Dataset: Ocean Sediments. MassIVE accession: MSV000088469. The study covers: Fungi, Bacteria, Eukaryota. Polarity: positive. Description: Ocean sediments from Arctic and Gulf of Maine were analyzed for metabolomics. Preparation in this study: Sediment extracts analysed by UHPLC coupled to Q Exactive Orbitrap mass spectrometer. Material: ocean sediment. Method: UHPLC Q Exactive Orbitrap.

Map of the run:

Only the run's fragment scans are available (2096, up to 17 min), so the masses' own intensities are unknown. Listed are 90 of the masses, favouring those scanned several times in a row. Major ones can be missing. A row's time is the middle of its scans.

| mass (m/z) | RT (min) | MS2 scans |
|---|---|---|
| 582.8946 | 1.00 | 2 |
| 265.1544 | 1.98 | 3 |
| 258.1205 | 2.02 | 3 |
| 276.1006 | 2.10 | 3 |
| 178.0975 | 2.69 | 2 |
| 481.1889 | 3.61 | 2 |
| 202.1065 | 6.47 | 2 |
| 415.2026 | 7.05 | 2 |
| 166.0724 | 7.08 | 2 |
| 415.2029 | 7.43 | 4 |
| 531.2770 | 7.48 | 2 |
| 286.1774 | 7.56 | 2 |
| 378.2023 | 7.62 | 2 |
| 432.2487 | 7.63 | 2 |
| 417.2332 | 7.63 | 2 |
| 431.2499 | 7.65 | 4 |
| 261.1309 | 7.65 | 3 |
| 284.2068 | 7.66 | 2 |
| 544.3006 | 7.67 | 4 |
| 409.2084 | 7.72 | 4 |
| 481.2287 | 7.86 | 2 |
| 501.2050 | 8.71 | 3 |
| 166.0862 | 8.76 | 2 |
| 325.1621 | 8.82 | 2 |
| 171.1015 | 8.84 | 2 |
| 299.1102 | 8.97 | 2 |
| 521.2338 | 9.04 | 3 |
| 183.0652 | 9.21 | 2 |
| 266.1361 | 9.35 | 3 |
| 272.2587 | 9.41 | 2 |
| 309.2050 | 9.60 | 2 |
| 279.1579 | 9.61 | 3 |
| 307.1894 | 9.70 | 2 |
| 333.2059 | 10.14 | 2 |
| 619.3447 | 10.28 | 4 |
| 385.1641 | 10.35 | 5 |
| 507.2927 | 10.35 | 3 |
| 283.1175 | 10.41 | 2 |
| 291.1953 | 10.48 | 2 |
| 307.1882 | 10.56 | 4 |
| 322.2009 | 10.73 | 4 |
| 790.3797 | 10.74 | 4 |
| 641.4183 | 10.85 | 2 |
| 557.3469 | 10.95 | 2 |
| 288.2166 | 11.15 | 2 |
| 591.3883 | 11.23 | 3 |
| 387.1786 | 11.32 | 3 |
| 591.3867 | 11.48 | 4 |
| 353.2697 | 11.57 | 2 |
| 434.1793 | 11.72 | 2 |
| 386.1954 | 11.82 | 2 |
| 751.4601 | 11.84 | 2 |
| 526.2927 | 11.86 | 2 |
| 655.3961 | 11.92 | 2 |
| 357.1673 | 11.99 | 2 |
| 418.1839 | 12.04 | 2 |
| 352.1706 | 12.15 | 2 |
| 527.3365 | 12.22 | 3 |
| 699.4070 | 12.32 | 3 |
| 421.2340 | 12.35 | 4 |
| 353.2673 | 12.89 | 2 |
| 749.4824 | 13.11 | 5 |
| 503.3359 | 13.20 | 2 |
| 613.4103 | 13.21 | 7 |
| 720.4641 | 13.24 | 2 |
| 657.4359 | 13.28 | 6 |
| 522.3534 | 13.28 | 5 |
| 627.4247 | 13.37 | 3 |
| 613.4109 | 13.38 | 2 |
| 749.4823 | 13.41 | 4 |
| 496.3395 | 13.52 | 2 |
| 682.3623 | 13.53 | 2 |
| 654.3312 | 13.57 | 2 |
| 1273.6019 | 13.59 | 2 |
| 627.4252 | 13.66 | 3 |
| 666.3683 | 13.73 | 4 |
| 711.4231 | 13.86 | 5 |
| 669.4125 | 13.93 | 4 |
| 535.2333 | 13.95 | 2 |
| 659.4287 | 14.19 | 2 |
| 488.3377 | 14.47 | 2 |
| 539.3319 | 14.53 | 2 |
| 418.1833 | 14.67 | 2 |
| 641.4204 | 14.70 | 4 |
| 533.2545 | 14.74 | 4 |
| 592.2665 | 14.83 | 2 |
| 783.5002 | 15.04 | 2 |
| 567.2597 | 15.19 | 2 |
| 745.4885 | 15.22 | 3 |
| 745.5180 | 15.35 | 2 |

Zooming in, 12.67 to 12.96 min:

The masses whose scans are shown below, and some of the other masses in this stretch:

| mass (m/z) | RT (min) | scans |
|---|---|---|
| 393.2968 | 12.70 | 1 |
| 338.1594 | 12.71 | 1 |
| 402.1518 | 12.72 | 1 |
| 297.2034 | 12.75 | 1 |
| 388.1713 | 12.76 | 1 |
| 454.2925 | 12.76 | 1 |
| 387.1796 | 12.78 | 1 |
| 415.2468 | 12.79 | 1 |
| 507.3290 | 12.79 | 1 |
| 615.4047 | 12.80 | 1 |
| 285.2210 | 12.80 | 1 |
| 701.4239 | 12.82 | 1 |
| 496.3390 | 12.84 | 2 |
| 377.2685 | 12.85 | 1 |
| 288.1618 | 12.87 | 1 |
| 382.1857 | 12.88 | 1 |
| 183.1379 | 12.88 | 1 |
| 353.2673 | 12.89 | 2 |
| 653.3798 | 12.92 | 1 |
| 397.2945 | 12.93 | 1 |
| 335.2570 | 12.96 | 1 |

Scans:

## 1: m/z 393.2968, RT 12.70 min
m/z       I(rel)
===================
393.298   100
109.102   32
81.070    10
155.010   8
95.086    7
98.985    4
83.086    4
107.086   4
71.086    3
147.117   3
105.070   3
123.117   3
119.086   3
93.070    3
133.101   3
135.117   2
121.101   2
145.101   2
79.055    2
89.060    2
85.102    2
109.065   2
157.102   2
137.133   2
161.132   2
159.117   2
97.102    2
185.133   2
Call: Tentative composition C22H42NaO4+.
Fragment ions: 393.298: precursor | 185.133: C14H17+ | 161.132: C12H17+ | 159.117: C12H15+ | 157.102: C12H13+ | 147.117: C11H15+ | 145.101: C11H13+ | 137.133: C10H17+ | 135.117: C10H15+ | 133.101: C10H13+ | 123.117: C9H15+ | 121.101: C9H13+ | 119.086: C9H11+ | 109.102: C8H13+ | 109.065: C7H9O+ | 107.086: C8H11+ | 105.070: C8H9+ | 97.102: C7H13+ | 95.086: C7H11+ | 93.070: C7H9+ | 85.102: C6H13+ | 83.086: C6H11+ | 81.070: C6H9+ | 79.055: C6H7+ | 71.086: C5H11+

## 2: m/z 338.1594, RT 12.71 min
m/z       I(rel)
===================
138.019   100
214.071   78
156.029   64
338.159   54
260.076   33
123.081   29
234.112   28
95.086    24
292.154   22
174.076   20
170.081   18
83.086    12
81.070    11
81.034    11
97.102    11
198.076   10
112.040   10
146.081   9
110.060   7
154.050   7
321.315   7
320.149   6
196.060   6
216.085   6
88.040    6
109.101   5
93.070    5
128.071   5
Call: Ion C17H24NO6+, likely [M+H]+ of C17H23NO6; structure open.
Structure candidates for C17H23NO6 [M+H]+, most likely first: 0.15 CCCC=CC=CC(O)=C1C(=O)C(CC(C)(O)C(=O)O)N(C)C1=O (in silico) | 0.05 CCCC=CC=CC(O)=C1C(=O)NC(CC(O)(CC)C(=O)O)C1=O (in silico) | 0.80 other
Fragment ions: 338.159: precursor | 320.149: C17H22NO5+ (loss of H2O) | 292.154: C16H22NO4+ (loss of CH2O2) | 234.112: C13H16NO3+ | 214.071: C9H12NO5+ | 198.076: C9H12NO4+ | 196.060: C9H10NO4+ | 174.076: C7H12NO4+ | 170.081: C8H12NO3+ | 156.029: C6H6NO4+ | 154.050: C7H8NO3+ | 146.081: C6H12NO3+ | 138.019: C6H4NO3+ | 128.071: C6H10NO2+ | 123.081: C8H11O+ | 112.040: C5H6NO2+ | 110.060: C6H8NO+ | 109.101: C8H13+ | 97.102: C7H13+ | 95.086: C7H11+ | 93.070: C7H9+ | 88.040: C3H6NO2+ | 83.086: C6H11+ | 81.070: C6H9+ | 81.034: C5H5O+

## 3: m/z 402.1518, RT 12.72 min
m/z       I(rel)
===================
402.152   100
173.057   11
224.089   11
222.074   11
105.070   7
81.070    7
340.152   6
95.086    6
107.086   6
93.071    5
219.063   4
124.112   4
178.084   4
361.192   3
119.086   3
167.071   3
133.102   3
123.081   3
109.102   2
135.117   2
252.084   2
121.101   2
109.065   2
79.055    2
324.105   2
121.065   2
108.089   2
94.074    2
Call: Tentative composition C19H25NNaO7+.
Structure candidates for C19H25NO7 [M+Na]+, most likely first: 0.21 CC(=O)OCC12CCC(C)=CC1OC1C(=NO)C(OC(C)=O)C2(C)C12CO2 | 0.05 CC(=O)OCC12CCC(C)=CC1OC1C(N=O)C(OC(C)=O)C2(C)C12CO2 | 0.74 other
Fragment ions: 402.152: precursor | 340.152: C18H23NNaO4+ (loss of CH2O3) | 252.084: C10H15NNaO5+ | 224.089: C9H15NNaO4+ | 222.074: C9H13NNaO4+ | 219.063: C10H12NaO4+ | 178.084: C8H13NNaO2+ | 173.057: C9H10NaO2+ | 167.071: C9H11O3+ | 135.117: C10H15+ | 133.102: C10H13+ | 124.112: C8H14N+ | 123.081: C8H11O+ | 121.101: C9H13+ | 121.065: C8H9O+ | 119.086: C9H11+ | 109.102: C8H13+ | 109.065: C7H9O+ | 107.086: C8H11+ | 105.070: C8H9+ | 95.086: C7H11+ | 93.071: C7H9+ | 81.070: C6H9+ | 79.055: C6H7+

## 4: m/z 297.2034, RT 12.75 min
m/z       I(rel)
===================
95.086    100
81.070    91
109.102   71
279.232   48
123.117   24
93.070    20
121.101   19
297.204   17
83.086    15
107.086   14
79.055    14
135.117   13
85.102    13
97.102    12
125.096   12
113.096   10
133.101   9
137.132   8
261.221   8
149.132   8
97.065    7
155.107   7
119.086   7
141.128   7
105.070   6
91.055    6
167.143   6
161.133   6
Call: Low-mass fragments fit 141.128 C9H17O+, 113.096 C7H13O+, 97.102 C7H13+, 97.065 C6H9O+, 95.086 C7H11+, 93.070 C7H9+, 91.055 C7H7+, 85.102 C6H13+, 83.086 C6H11+, 81.070 C6H9+, 79.055 C6H7+. Formula candidates: C15H30NaO4+ 0.10. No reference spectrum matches.

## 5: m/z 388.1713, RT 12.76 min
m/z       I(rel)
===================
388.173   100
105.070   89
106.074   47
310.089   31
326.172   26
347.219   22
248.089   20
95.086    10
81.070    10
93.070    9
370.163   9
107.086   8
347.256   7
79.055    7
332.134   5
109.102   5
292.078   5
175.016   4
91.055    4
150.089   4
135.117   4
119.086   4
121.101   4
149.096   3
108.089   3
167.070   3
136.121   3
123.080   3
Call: Neutral losses: H2O to 370.163. Low-mass fragments fit 109.102 C8H13+, 107.086 C8H11+, 105.070 C8H9+, 95.086 C7H11+, 93.070 C7H9+, 81.070 C6H9+, 79.055 C6H7+. No formula scored well. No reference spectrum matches.

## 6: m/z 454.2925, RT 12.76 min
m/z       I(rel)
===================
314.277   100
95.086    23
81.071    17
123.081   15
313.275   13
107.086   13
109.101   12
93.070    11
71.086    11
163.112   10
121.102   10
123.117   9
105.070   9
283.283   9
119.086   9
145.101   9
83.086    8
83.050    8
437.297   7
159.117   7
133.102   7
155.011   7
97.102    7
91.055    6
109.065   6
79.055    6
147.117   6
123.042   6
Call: Tentative composition C21H45NO7P+.
Fragment ions: 313.275: C19H37O3+ | 163.112: C11H15O+ | 159.117: C12H15+ | 155.011: C3H8O5P+ | 147.117: C11H15+ | 145.101: C11H13+ | 133.102: C10H13+ | 123.117: C9H15+ | 123.081: C8H11O+ | 121.102: C9H13+ | 119.086: C9H11+ | 109.101: C8H13+ | 109.065: C7H9O+ | 107.086: C8H11+ | 105.070: C8H9+ | 97.102: C7H13+ | 95.086: C7H11+ | 93.070: C7H9+ | 91.055: C7H7+ | 83.086: C6H11+ | 83.050: C5H7O+ | 81.071: C6H9+ | 79.055: C6H7+ | 71.086: C5H11+

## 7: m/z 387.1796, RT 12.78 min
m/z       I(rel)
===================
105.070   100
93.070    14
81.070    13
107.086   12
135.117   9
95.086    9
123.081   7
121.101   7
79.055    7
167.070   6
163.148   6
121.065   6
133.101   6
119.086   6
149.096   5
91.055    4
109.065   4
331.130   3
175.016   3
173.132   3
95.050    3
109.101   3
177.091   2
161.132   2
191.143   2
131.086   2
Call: Tentative composition C22H27O6+.
Fragment ions: 167.070: C9H11O3+ | 163.148: C12H19+ | 149.096: C10H13O+ | 135.117: C10H15+ | 133.101: C10H13+ | 123.081: C8H11O+ | 121.101: C9H13+ | 121.065: C8H9O+ | 119.086: C9H11+ | 107.086: C8H11+ | 105.070: C8H9+ | 95.086: C7H11+ | 93.070: C7H9+ | 81.070: C6H9+ | 79.055: C6H7+

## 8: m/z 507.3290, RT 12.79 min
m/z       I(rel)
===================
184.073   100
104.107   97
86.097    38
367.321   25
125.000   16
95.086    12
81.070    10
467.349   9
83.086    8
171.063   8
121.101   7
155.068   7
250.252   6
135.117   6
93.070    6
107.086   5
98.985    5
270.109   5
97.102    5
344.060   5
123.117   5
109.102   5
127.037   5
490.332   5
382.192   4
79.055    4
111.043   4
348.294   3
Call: Low-mass fragments fit 135.117 C10H15+, 121.101 C9H13+, 107.086 C8H11+, 104.107 C5H14NO+, 95.086 C7H11+, 93.070 C7H9+, 86.097 C5H12N+, 83.086 C6H11+, 81.070 C6H9+. Possible markers: 104.107 (choline). No formula scored well. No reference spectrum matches.

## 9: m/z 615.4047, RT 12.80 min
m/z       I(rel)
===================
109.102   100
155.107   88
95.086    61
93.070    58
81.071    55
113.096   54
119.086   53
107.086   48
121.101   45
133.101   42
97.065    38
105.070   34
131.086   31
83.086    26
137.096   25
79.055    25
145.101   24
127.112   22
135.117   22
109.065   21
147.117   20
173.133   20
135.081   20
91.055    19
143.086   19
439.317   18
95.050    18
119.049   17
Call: Ion C40H55O5+, likely [M+H]+ of C40H54O5; structure open.
Fragment ions: 173.133: C13H17+ | 155.107: C9H15O2+ | 147.117: C11H15+ | 145.101: C11H13+ | 143.086: C11H11+ | 137.096: C9H13O+ | 135.117: C10H15+ | 135.081: C9H11O+ | 133.101: C10H13+ | 131.086: C10H11+ | 127.112: C8H15O+ | 121.101: C9H13+ | 119.086: C9H11+ | 119.049: C8H7O+ | 113.096: C7H13O+ | 109.102: C8H13+ | 109.065: C7H9O+ | 107.086: C8H11+ | 105.070: C8H9+ | 97.065: C6H9O+ | 95.086: C7H11+ | 95.050: C6H7O+ | 93.070: C7H9+ | 91.055: C7H7+ | 83.086: C6H11+ | 81.071: C6H9+ | 79.055: C6H7+

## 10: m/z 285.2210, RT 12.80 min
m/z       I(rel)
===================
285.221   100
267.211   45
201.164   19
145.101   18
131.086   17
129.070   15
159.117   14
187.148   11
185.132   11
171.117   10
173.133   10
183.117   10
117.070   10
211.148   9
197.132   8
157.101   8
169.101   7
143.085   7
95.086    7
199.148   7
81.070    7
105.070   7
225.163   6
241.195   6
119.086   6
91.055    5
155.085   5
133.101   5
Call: The ion is C20H29O+.
Fragment ions: 285.221: precursor | 267.211: C20H27+ (loss of H2O) | 241.195: C18H25+ (loss of C2H4O) | 225.163: C17H21+ (loss of C3H8O) | 211.148: C16H19+ (loss of C4H10O) | 201.164: C15H21+ (loss of C5H8O) | 199.148: C15H19+ (loss of C5H10O) | 197.132: C15H17+ (loss of C5H12O) | 187.148: C14H19+ (loss of C6H10O) | 185.132: C14H17+ | 183.117: C14H15+ | 173.133: C13H17+ | 171.117: C13H15+ | 169.101: C13H13+ | 159.117: C12H15+ | 157.101: C12H13+ | 155.085: C12H11+ | 145.101: C11H13+ | 143.085: C11H11+ | 133.101: C10H13+ | 131.086: C10H11+ | 129.070: C10H9+ | 119.086: C9H11+ | 117.070: C9H9+ | 105.070: C8H9+ | 95.086: C7H11+ | 91.055: C7H7+ | 81.070: C6H9+

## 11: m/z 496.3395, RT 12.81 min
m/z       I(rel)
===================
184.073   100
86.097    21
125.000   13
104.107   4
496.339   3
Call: Level 3: LPC 16:0 | C24H50NO7P | [M+H]+.
Fragment ions: 496.339: precursor | 184.073: C5H15NO4P+ | 125.000: C2H6O4P+ | 104.107: C5H14NO+ | 86.097: C5H12N+

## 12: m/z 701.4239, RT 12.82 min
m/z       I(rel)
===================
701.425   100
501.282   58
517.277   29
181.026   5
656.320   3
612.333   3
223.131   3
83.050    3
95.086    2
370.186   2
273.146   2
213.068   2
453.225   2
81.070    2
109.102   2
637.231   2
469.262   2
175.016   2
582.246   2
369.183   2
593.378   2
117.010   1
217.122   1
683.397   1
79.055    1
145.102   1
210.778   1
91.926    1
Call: Tentative composition C38H62NaO10+.
Fragment ions: 701.425: precursor | 517.277: C27H42NaO8+ | 501.282: C27H42NaO7+ | 223.131: C11H20NaO3+ | 181.026: C10H6NaO2+ | 95.086: C7H11+ | 83.050: C5H7O+

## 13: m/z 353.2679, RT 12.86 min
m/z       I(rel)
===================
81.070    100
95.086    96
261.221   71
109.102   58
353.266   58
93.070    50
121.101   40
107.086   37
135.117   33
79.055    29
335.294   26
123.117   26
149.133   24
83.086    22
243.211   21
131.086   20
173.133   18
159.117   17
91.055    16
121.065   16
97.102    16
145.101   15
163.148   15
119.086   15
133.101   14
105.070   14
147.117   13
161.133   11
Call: [M+H]+ of MG 18:3, C21H36O4; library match, given at the level the spectrum supports. Double-bond position and branching are not determined.
Fragment ions: 353.266: precursor | 261.221: C18H29O+ (loss of C3H8O3) | 243.211: C18H27+ | 173.133: C13H17+ | 163.148: C12H19+ | 161.133: C12H17+ | 159.117: C12H15+ | 149.133: C11H17+ | 147.117: C11H15+ | 145.101: C11H13+ | 135.117: C10H15+ | 133.101: C10H13+ | 131.086: C10H11+ | 123.117: C9H15+ | 121.101: C9H13+ | 119.086: C9H11+ | 109.102: C8H13+ | 107.086: C8H11+ | 105.070: C8H9+ | 97.102: C7H13+ | 95.086: C7H11+ | 93.070: C7H9+ | 91.055: C7H7+ | 83.086: C6H11+ | 81.070: C6H9+ | 79.055: C6H7+

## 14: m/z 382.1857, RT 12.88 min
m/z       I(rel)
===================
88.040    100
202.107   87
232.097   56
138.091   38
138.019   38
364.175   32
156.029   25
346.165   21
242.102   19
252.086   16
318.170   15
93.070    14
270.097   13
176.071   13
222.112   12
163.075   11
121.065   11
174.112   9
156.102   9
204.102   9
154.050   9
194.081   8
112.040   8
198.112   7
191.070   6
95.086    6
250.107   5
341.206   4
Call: Ion C19H28NO7+, likely [M+H]+ of C19H27NO7; structure open.
Fragment ions: 364.175: C19H26NO6+ (loss of H2O) | 346.165: C19H24NO5+ (loss of 2 H2O) | 318.170: C18H24NO4+ (loss of CH2O2 + H2O) | 270.097: C12H16NO6+ | 252.086: C12H14NO5+ | 250.107: C13H16NO4+ | 242.102: C11H16NO5+ | 232.097: C13H14NO3+ | 222.112: C12H16NO3+ | 204.102: C12H14NO2+ | 202.107: C9H16NO4+ | 198.112: C10H16NO3+ | 194.081: C10H12NO3+ | 191.070: C11H11O3+ | 176.071: C10H10NO2+ | 174.112: C8H16NO3+ | 163.075: C10H11O2+ | 156.102: C8H14NO2+ | 156.029: C6H6NO4+ | 154.050: C7H8NO3+ | 138.091: C8H12NO+ | 138.019: C6H4NO3+ | 121.065: C8H9O+ | 112.040: C5H6NO2+ | 95.086: C7H11+ | 93.070: C7H9+ | 88.040: C3H6NO2+

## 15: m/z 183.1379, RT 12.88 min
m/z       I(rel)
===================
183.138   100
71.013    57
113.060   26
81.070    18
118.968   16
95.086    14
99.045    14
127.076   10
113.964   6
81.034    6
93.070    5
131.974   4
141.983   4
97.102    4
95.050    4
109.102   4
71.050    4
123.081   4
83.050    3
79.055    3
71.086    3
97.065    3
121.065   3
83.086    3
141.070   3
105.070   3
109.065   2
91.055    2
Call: Ion C11H19O2+, likely [M+H]+ of C11H18O2; structure open.
Structure candidates for C11H18O2 [M+H]+, most likely first: 0.14 2-hexyl-2,3-dihydropyran-4-one, CCCCCCC1CC(=O)C=CO1 | 0.86 other
Fragment ions: 183.138: precursor | 127.076: C7H11O2+ (loss of C4H8) | 123.081: C8H11O+ (loss of C3H8O) | 121.065: C8H9O+ | 113.060: C6H9O2+ (loss of C5H10) | 109.102: C8H13+ (loss of C3H6O2) | 109.065: C7H9O+ (loss of C4H10O) | 105.070: C8H9+ | 99.045: C5H7O2+ (loss of C6H12) | 97.102: C7H13+ (loss of C4H6O2) | 97.065: C6H9O+ (loss of C5H10O) | 95.086: C7H11+ (loss of C4H8O2) | 95.050: C6H7O+ (loss of C5H12O) | 93.070: C7H9+ (loss of C4H10O2) | 91.055: C7H7+ | 83.086: C6H11+ | 83.050: C5H7O+ | 81.070: C6H9+ | 81.034: C5H5O+ | 79.055: C6H7+ | 71.086: C5H11+ | 71.050: C4H7O+ | 71.013: C3H3O2+

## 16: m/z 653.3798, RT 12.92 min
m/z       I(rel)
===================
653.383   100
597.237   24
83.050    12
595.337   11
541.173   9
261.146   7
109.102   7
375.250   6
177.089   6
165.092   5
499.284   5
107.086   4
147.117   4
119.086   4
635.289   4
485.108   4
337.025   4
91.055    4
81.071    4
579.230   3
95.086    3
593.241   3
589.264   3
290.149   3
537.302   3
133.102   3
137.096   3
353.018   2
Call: Low-mass fragments fit 165.092 C10H13O2+, 147.117 C11H15+, 137.096 C9H13O+, 133.102 C10H13+, 119.086 C9H11+, 109.102 C8H13+, 107.086 C8H11+, 95.086 C7H11+, 91.055 C7H7+, 83.050 C5H7O+. Possible markers: 91.055 (benzyl or tropylium). No formula scored well. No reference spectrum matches.

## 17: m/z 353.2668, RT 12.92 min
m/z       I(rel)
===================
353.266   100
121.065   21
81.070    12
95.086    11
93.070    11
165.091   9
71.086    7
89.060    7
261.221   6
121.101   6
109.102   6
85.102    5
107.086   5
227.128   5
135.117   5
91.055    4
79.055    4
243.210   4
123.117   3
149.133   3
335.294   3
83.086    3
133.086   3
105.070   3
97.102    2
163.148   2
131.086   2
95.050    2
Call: Low-mass fragments fit 163.148 C12H19+, 149.133 C11H17+, 135.117 C10H15+, 133.086 C6H13O3+, 131.086 C10H11+, 123.117 C9H15+, 121.101 C9H13+, 121.065 C8H9O+, 109.102 C8H13+, 107.086 C8H11+, 105.070 C8H9+, 97.102 C7H13+, 95.086 C7H11+, 95.050 C6H7O+, 93.070 C7H9+, 91.055 C7H7+, 89.060 C4H9O2+, 85.102 C6H13+, 83.086 C6H11+, 81.070 C6H9+, 79.055 C6H7+. Possible markers: 91.055 (benzyl or tropylium), 89.060 (polyethylene glycol unit). No formula scored well. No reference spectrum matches.

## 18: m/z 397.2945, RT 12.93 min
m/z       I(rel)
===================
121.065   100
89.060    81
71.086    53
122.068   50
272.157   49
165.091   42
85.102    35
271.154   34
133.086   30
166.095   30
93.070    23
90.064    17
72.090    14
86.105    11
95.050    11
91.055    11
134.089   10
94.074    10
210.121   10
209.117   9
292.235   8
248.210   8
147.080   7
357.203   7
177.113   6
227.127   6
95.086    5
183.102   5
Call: Tentatively nonoxynol 4, CCCCCCCCCc1ccc(OCCOCCOCCOCCO)cc1 or a related isomer (C23H40O5, [M+H]+).
Structure candidates for C23H40O5 [M+H]+, most likely first: 0.28 nonoxynol 4, CCCCCCCCCc1ccc(OCCOCCOCCOCCO)cc1 | 0.09 CCCCCCC(C)(C)c1ccc(OCCOCCOCCOCCO)cc1 | 0.63 other
Fragment ions: 271.154: C14H23O5+ | 227.127: C12H19O4+ | 209.117: C12H17O3+ | 183.102: C10H15O3+ | 165.091: C10H13O2+ | 147.080: C10H11O+ | 121.065: C8H9O+ | 95.086: C7H11+ | 95.050: C6H7O+ | 93.070: C7H9+ | 91.055: C7H7+ | 85.102: C6H13+ | 71.086: C5H11+

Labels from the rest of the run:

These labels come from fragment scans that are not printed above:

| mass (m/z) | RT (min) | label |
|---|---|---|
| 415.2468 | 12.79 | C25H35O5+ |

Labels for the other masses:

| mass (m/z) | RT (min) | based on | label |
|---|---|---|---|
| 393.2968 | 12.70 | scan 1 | tentatively C22H42NaO4+ |
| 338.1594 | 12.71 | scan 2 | probably C17H23NO6 [M+H]+ |
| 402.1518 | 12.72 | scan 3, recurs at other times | tentatively C19H25NNaO7+ (perhaps background, or a peak's tail) |
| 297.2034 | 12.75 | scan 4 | no label |
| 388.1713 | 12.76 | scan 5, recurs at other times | no label (perhaps background, or a peak's tail) |
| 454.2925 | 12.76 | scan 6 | tentatively C21H45NO7P+ |
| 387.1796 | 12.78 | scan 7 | tentatively C22H27O6+ |
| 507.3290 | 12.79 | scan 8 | no label |
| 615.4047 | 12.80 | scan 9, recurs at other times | probably C40H54O5 [M+H]+ (perhaps background, or a peak's tail) |
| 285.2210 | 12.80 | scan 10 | C20H29O+ |
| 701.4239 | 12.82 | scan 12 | tentatively C38H62NaO10+ |
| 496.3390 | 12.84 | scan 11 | LPC 16:0, C24H50NO7P [M+H]+ |
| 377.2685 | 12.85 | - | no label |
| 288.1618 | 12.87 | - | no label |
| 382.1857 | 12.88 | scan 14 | probably C19H27NO7 [M+H]+ |
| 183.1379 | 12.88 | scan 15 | probably C11H18O2 [M+H]+ |
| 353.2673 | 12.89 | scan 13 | putatively MG 18:3, C21H36O4 [M+H]+ |
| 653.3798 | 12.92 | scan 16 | no label |
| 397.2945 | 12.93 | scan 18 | tentatively nonoxynol 4 or an isomer, C23H40O5 [M+H]+, usually a lab contaminant |
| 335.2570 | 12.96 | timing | probably [M+H-H2O]+ of the molecule that gives 353.2673 (putatively MG 18:3) |

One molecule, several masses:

- At 12.89 min, 2 masses probably come from one molecule, putatively MG 18:3 (C21H36O4): 353.2673 [M+H]+ and 335.2570 [M+H-H2O]+.